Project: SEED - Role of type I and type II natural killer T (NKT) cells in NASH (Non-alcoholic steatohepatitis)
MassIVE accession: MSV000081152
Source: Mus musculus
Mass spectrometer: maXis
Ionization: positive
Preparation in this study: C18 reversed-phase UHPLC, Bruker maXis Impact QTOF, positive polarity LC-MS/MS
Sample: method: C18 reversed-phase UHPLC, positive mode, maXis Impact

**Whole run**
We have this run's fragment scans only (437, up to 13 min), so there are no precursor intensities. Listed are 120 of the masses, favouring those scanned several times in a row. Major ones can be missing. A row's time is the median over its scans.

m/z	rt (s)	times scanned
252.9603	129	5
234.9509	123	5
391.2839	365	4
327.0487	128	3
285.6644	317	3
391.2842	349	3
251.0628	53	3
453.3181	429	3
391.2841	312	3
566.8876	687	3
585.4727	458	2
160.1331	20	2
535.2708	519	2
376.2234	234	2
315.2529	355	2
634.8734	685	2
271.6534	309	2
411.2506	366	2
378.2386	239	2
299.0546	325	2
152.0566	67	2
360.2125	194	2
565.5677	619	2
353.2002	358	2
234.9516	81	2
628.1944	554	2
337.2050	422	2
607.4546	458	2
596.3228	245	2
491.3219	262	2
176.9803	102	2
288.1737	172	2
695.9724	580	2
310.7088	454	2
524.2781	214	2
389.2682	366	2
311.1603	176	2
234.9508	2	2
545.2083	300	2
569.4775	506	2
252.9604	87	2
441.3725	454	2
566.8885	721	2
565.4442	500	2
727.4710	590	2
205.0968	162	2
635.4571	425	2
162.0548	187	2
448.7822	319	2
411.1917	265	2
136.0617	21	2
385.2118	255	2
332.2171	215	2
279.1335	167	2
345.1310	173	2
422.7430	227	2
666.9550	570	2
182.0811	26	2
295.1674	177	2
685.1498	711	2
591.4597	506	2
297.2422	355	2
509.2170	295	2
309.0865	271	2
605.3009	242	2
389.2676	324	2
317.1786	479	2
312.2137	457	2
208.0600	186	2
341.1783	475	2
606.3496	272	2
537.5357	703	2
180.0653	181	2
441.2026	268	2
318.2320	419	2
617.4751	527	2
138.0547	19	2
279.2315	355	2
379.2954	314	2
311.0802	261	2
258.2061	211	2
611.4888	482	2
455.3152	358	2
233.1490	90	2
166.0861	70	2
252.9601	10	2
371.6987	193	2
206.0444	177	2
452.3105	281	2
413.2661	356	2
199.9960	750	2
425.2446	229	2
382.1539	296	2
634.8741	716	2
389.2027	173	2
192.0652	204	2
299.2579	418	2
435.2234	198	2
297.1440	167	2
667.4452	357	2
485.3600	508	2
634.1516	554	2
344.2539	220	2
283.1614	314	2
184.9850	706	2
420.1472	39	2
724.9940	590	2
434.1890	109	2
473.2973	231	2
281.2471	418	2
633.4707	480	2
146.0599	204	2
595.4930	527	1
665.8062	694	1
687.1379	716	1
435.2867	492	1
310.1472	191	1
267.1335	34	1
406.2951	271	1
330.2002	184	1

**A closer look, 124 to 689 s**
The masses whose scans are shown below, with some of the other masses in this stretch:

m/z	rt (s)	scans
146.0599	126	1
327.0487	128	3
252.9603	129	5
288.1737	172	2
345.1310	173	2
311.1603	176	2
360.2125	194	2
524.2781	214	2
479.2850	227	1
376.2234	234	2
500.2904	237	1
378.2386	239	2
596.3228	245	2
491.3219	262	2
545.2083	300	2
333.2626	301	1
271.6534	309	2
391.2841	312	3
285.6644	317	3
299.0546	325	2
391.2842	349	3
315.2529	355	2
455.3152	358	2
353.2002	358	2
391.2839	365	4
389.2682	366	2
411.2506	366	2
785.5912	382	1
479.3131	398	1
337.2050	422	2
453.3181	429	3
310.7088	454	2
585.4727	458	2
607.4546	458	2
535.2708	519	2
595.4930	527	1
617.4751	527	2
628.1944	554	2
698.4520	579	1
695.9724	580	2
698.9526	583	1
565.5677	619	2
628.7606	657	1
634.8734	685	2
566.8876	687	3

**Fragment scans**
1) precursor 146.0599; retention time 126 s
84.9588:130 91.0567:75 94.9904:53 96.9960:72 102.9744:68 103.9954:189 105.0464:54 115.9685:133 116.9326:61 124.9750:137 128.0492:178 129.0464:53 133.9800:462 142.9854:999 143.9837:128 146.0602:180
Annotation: Best ion formula, uncertain: C9H8NO+. Much of the strong signal is not assigned to this ion.

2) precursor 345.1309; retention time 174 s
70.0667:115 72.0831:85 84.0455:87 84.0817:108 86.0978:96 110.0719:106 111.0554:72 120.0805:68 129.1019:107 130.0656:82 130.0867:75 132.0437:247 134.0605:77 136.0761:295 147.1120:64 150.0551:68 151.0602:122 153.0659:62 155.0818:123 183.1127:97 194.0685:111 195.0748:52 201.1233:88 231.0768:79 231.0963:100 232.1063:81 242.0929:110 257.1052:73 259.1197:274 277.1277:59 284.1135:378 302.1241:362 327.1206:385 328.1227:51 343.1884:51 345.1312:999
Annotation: Precursor loses H2O to 327.1206. Small ions: 155.0818 C7H11N2O2+, 153.0659 C7H9N2O2+, 151.0602 C5H11O5+, 136.0761 C8H10NO+, 130.0867 C6H12NO2+, 130.0656 C9H8N+, 129.1019 C6H13N2O+, 120.0805 C8H10N+, 111.0554 C5H7N2O+. Commonly read as 136.0761 (tyrosine immonium), 130.0656 (indole methylene), 120.0805 (phenylalanine immonium), though other structures fit. Formula candidates: C15H17N6O4+, score 0.09.

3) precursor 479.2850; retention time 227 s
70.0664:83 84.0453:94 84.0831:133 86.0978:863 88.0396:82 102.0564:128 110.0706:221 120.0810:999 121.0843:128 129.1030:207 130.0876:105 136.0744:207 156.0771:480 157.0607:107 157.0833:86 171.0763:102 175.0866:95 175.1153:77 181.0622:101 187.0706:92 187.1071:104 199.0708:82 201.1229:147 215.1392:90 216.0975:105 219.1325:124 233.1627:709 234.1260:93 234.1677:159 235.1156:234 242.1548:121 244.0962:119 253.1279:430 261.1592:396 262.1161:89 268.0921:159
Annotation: Best ion formula, uncertain: C24H39N4O6+.
Assigned peaks: 84.0453 = C4H6NO+ | 88.0396 = C3H6NO2+ | 110.0706 = C5H8N3+ | 120.0810 = C8H10N+ | 129.1030 = C6H13N2O+ | 136.0744 = C6H8N4+• | 156.0771 = C6H10N3O2+ | 157.0607 = C6H9N2O3+ | 171.0763 = C7H11N2O3+ | 175.0866 = C10H11N2O+ | 187.0706 = C7H11N2O4+ | 187.1071 = C8H15N2O3+ | 199.0708 = C8H11N2O4+ | 201.1229 = C9H17N2O3+ | 215.1392 = C10H19N2O3+ | 216.0975 = C8H14N3O4+ | 242.1548 = C16H20NO+ | 244.0962 = C14H14NO3+ | 261.1592 = C15H21N2O2+ | 268.0921 = C11H14N3O5+

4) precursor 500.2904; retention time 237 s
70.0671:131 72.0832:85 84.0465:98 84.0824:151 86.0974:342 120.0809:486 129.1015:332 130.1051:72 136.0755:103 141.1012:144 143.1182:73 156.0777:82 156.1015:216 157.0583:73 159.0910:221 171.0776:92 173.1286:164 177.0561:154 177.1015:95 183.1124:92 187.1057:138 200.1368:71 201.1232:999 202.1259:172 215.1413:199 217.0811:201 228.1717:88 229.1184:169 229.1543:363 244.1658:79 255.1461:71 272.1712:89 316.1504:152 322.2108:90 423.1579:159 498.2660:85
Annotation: Small ions: 173.1286 C8H17N2O2+, 156.1015 C8H14NO2+, 143.1182 C7H15N2O+, 136.0755 C8H10NO+, 120.0809 C8H10N+. Commonly read as 120.0809 (phenylalanine immonium), though other structures fit.

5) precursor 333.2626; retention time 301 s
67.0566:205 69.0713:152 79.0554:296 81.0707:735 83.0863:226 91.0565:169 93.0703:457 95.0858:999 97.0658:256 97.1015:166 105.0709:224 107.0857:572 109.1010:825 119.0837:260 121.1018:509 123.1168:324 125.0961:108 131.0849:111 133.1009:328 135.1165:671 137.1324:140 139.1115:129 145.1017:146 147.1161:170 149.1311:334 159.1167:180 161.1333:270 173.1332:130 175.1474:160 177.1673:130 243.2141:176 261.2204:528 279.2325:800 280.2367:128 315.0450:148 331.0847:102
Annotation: C18H37O5+; most likely C18H36O5 as [M+H]+. No structure assigned. Class: Fatty Acyls.
Chance of each structure for C18H36O5 [M+H]+: CCCCCC(O)C(O)CC(O)CCCCCCCCC(=O)O (in silico), p=5% | 9,10,13-trihydroxystearic acid, CCCCCC(O)CCC(O)C(O)CCCCCCCC(=O)O, p=4% | 9,12,13-trihydroxyoctadecanoic acid, CCCCCC(O)C(O)CCC(O)CCCCCCCC(=O)O (in silico), p=3% | something else, p=88%
Assigned peaks: 81.0707 = C6H9+ | 83.0863 = C6H11+ | 93.0703 = C7H9+ | 95.0858 = C7H11+ | 97.1015 = C7H13+ | 107.0857 = C8H11+ | 109.1010 = C8H13+ | 121.1018 = C9H13+ | 123.1168 = C9H15+ | 125.0961 = C8H13O+ | 131.0849 = C10H11+ | 133.1009 = C10H13+ | 135.1165 = C10H15+ | 137.1324 = C10H17+ | 139.1115 = C9H15O+ | 145.1017 = C11H13+ | 147.1161 = C11H15+ | 159.1167 = C12H15+ | 161.1333 = C12H17+ | 173.1332 = C13H17+ | 175.1474 = C13H19+ | 261.2204 = C18H29O+ | 279.2325 = C18H31O2+ (loss of 3 H2O)

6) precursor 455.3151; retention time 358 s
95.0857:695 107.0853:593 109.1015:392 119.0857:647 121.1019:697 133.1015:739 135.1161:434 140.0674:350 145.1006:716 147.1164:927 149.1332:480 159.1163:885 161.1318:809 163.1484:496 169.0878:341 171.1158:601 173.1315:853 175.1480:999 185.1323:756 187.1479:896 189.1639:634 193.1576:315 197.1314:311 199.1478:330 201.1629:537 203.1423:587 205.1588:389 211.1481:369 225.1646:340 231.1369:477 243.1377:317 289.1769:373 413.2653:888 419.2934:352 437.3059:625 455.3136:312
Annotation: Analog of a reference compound (C=C(C)C1CCC2(C(=O)O)CCC3(C)C(CCC4C5(C)CCC(=O)C(C)(C)C5C(O)CC43C)C12); mass difference -16.0313, -CH4. Formula C29H42O4, [M+H]+. The formula is firmer than the structure.
Assigned peaks: 95.0857 = C7H11+ | 107.0853 = C8H11+ | 109.1015 = C8H13+ | 119.0857 = C9H11+ | 121.1019 = C9H13+ | 133.1015 = C10H13+ | 135.1161 = C10H15+ | 145.1006 = C11H13+ | 147.1164 = C11H15+ | 149.1332 = C11H17+ | 159.1163 = C12H15+ | 161.1318 = C12H17+ | 163.1484 = C12H19+ | 171.1158 = C13H15+ | 173.1315 = C13H17+ | 175.1480 = C13H19+ | 185.1323 = C14H17+ | 187.1479 = C14H19+ | 189.1639 = C14H21+ | 197.1314 = C15H17+ | 199.1478 = C15H19+ | 201.1629 = C15H21+ | 203.1423 = C14H19O+ | 205.1588 = C14H21O+ | 419.2934 = C29H39O2+ (loss of 2 H2O) | 437.3059 = C29H41O3+ (loss of H2O) | 455.3136 = C29H43O4+ precursor

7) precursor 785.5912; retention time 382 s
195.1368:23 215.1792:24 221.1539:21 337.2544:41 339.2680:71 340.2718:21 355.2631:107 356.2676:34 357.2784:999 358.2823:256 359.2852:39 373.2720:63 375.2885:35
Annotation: Ion formula C48H81O8+; adduct and structure open. Class: Steroids and steroid derivatives.
Assigned peaks: 339.2680 = C24H35O+ | 355.2631 = C24H35O2+ | 357.2784 = C24H37O2+

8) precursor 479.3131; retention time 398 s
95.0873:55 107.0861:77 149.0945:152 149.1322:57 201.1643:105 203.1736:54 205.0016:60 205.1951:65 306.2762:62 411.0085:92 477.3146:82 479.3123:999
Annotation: Ion formula C29H44NaO4+; adduct and structure open. Another ion of the same compound would help confirm this.
Assigned peaks: 107.0861 = C8H11+ | 149.0945 = C8H14NaO+ | 149.1322 = C11H17+ | 201.1643 = C15H21+ | 205.1951 = C15H25+ | 479.3123 = C29H44NaO4+ precursor

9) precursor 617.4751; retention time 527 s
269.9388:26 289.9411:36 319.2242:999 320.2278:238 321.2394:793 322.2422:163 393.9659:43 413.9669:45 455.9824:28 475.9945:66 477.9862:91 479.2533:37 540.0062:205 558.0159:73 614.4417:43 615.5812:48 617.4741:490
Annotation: C36H66NaO6+; most likely C36H66O6 as [M+Na]+. No structure assigned. A better scan would help confirm this.
Assigned peaks: 319.2242 = C18H32NaO3+ | 321.2394 = C18H34NaO3+ | 617.4741 = C36H66NaO6+ precursor

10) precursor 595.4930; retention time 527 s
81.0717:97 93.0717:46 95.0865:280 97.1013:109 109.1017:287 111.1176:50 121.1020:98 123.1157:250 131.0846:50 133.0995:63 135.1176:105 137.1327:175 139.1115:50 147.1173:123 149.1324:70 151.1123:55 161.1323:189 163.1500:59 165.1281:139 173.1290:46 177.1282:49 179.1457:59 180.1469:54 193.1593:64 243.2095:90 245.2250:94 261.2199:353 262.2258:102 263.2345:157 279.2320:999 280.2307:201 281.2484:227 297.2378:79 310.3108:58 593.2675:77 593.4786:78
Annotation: Comes out with scan 9, and together they fit one molecule, C36H66O6, as [M+Na]+ there and [M+H]+ here. That would make the ion C36H67O6+.
Chance of each structure for C36H66O6 [M+H]+: CCCCCCC(O)CC1OC1CCCCCCCC(=O)OC(CC=CCCCCCCCC(=O)O)CCCCCC, p=7% | something else, p=93%
Assigned peaks: 97.1013 = C7H13+ | 109.1017 = C8H13+ | 111.1176 = C8H15+ | 121.1020 = C9H13+ | 131.0846 = C10H11+ | 135.1176 = C10H15+ | 137.1327 = C10H17+ | 139.1115 = C9H15O+ | 147.1173 = C11H15+ | 149.1324 = C11H17+ | 151.1123 = C10H15O+ | 161.1323 = C12H17+ | 165.1281 = C11H17O+ | 177.1282 = C12H17O+ | 193.1593 = C13H21O+ | 279.2320 = C18H31O2+ | 281.2484 = C18H33O2+

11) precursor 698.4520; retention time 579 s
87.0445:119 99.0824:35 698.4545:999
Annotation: Reads as siloxane background ion. A better scan would help confirm this.

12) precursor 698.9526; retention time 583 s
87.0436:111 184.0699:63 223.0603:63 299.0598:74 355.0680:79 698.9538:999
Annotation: Reads as siloxane background ion. A better scan would help confirm this.

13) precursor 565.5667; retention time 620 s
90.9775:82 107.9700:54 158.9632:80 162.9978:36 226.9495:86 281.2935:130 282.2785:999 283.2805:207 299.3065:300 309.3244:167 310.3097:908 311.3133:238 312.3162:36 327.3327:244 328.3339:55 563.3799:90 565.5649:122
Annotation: Best ion formula, uncertain: C36H73N2O2+. The call may need more than this one scan.
Chance of each structure for C36H72N2O2 [M+H]+: N-[2-(hexadecanoylamino)ethyl]octadecanamide, CCCCCCCCCCCCCCCCCC(=O)NCCNC(=O)CCCCCCCCCCCCCCC, p=11% | CCCCCCCCCCCCCCCC(=O)NCCN(CC)C(=O)CCCCCCCCCCCCCCC (in silico), p=5% | something else, p=84%
Assigned peaks: 282.2785 = C18H36NO+ | 299.3065 = C18H39N2O+ | 310.3097 = C20H40NO+ | 565.5649 = C36H73N2O2+ precursor

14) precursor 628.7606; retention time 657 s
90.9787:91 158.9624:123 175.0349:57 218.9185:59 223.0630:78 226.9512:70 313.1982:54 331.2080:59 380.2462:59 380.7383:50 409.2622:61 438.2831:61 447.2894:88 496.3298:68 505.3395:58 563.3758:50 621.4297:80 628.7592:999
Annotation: Reads as inorganic or metal-containing ion. A better scan would help confirm this.

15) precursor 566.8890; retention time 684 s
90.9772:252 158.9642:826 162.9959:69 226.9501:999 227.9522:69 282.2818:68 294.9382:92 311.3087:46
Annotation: Reads as salt cluster ion.

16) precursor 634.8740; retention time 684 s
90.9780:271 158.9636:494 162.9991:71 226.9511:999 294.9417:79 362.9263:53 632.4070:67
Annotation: Reads as salt cluster ion.

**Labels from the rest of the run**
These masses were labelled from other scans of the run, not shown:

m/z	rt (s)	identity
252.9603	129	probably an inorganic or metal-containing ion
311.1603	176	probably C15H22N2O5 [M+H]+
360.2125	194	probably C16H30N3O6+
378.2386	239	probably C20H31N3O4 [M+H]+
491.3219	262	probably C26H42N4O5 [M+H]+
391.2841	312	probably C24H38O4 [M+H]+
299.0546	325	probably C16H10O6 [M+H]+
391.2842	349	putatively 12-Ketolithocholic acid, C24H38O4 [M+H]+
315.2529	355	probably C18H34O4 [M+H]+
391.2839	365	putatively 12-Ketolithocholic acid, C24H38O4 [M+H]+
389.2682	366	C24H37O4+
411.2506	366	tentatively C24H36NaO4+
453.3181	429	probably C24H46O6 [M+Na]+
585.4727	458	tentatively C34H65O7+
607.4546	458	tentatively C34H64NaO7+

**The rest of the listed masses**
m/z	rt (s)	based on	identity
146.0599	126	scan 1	tentatively C9H8NO+ (the spectrum may be mixed)
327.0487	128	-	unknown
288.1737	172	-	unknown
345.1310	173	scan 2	unknown
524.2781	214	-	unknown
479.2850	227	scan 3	tentatively C24H39N4O6+
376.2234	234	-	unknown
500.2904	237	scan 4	unknown
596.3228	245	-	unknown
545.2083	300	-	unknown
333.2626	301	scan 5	probably C18H36O5 [M+H]+
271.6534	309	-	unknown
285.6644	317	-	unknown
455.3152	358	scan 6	probably C29H42O4 [M+H]+
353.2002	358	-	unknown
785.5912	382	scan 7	C48H81O8+
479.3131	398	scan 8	probably C29H44NaO4+
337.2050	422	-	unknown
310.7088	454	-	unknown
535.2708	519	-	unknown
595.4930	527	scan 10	probably C36H66O6 [M+H]+
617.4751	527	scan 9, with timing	probably [M+Na]+ of the molecule that gives 595.4930 (C36H66O6)
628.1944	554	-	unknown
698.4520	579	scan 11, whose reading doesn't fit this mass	unknown
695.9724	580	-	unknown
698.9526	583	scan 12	probably a siloxane background ion
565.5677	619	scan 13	tentatively C36H73N2O2+
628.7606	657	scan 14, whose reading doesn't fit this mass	unknown
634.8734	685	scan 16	probably a salt cluster ion
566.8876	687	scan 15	probably a salt cluster ion

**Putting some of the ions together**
- At 527 s, 2 masses probably come from one molecule, C36H66O6: 595.4930 [M+H]+ and 617.4751 [M+Na]+.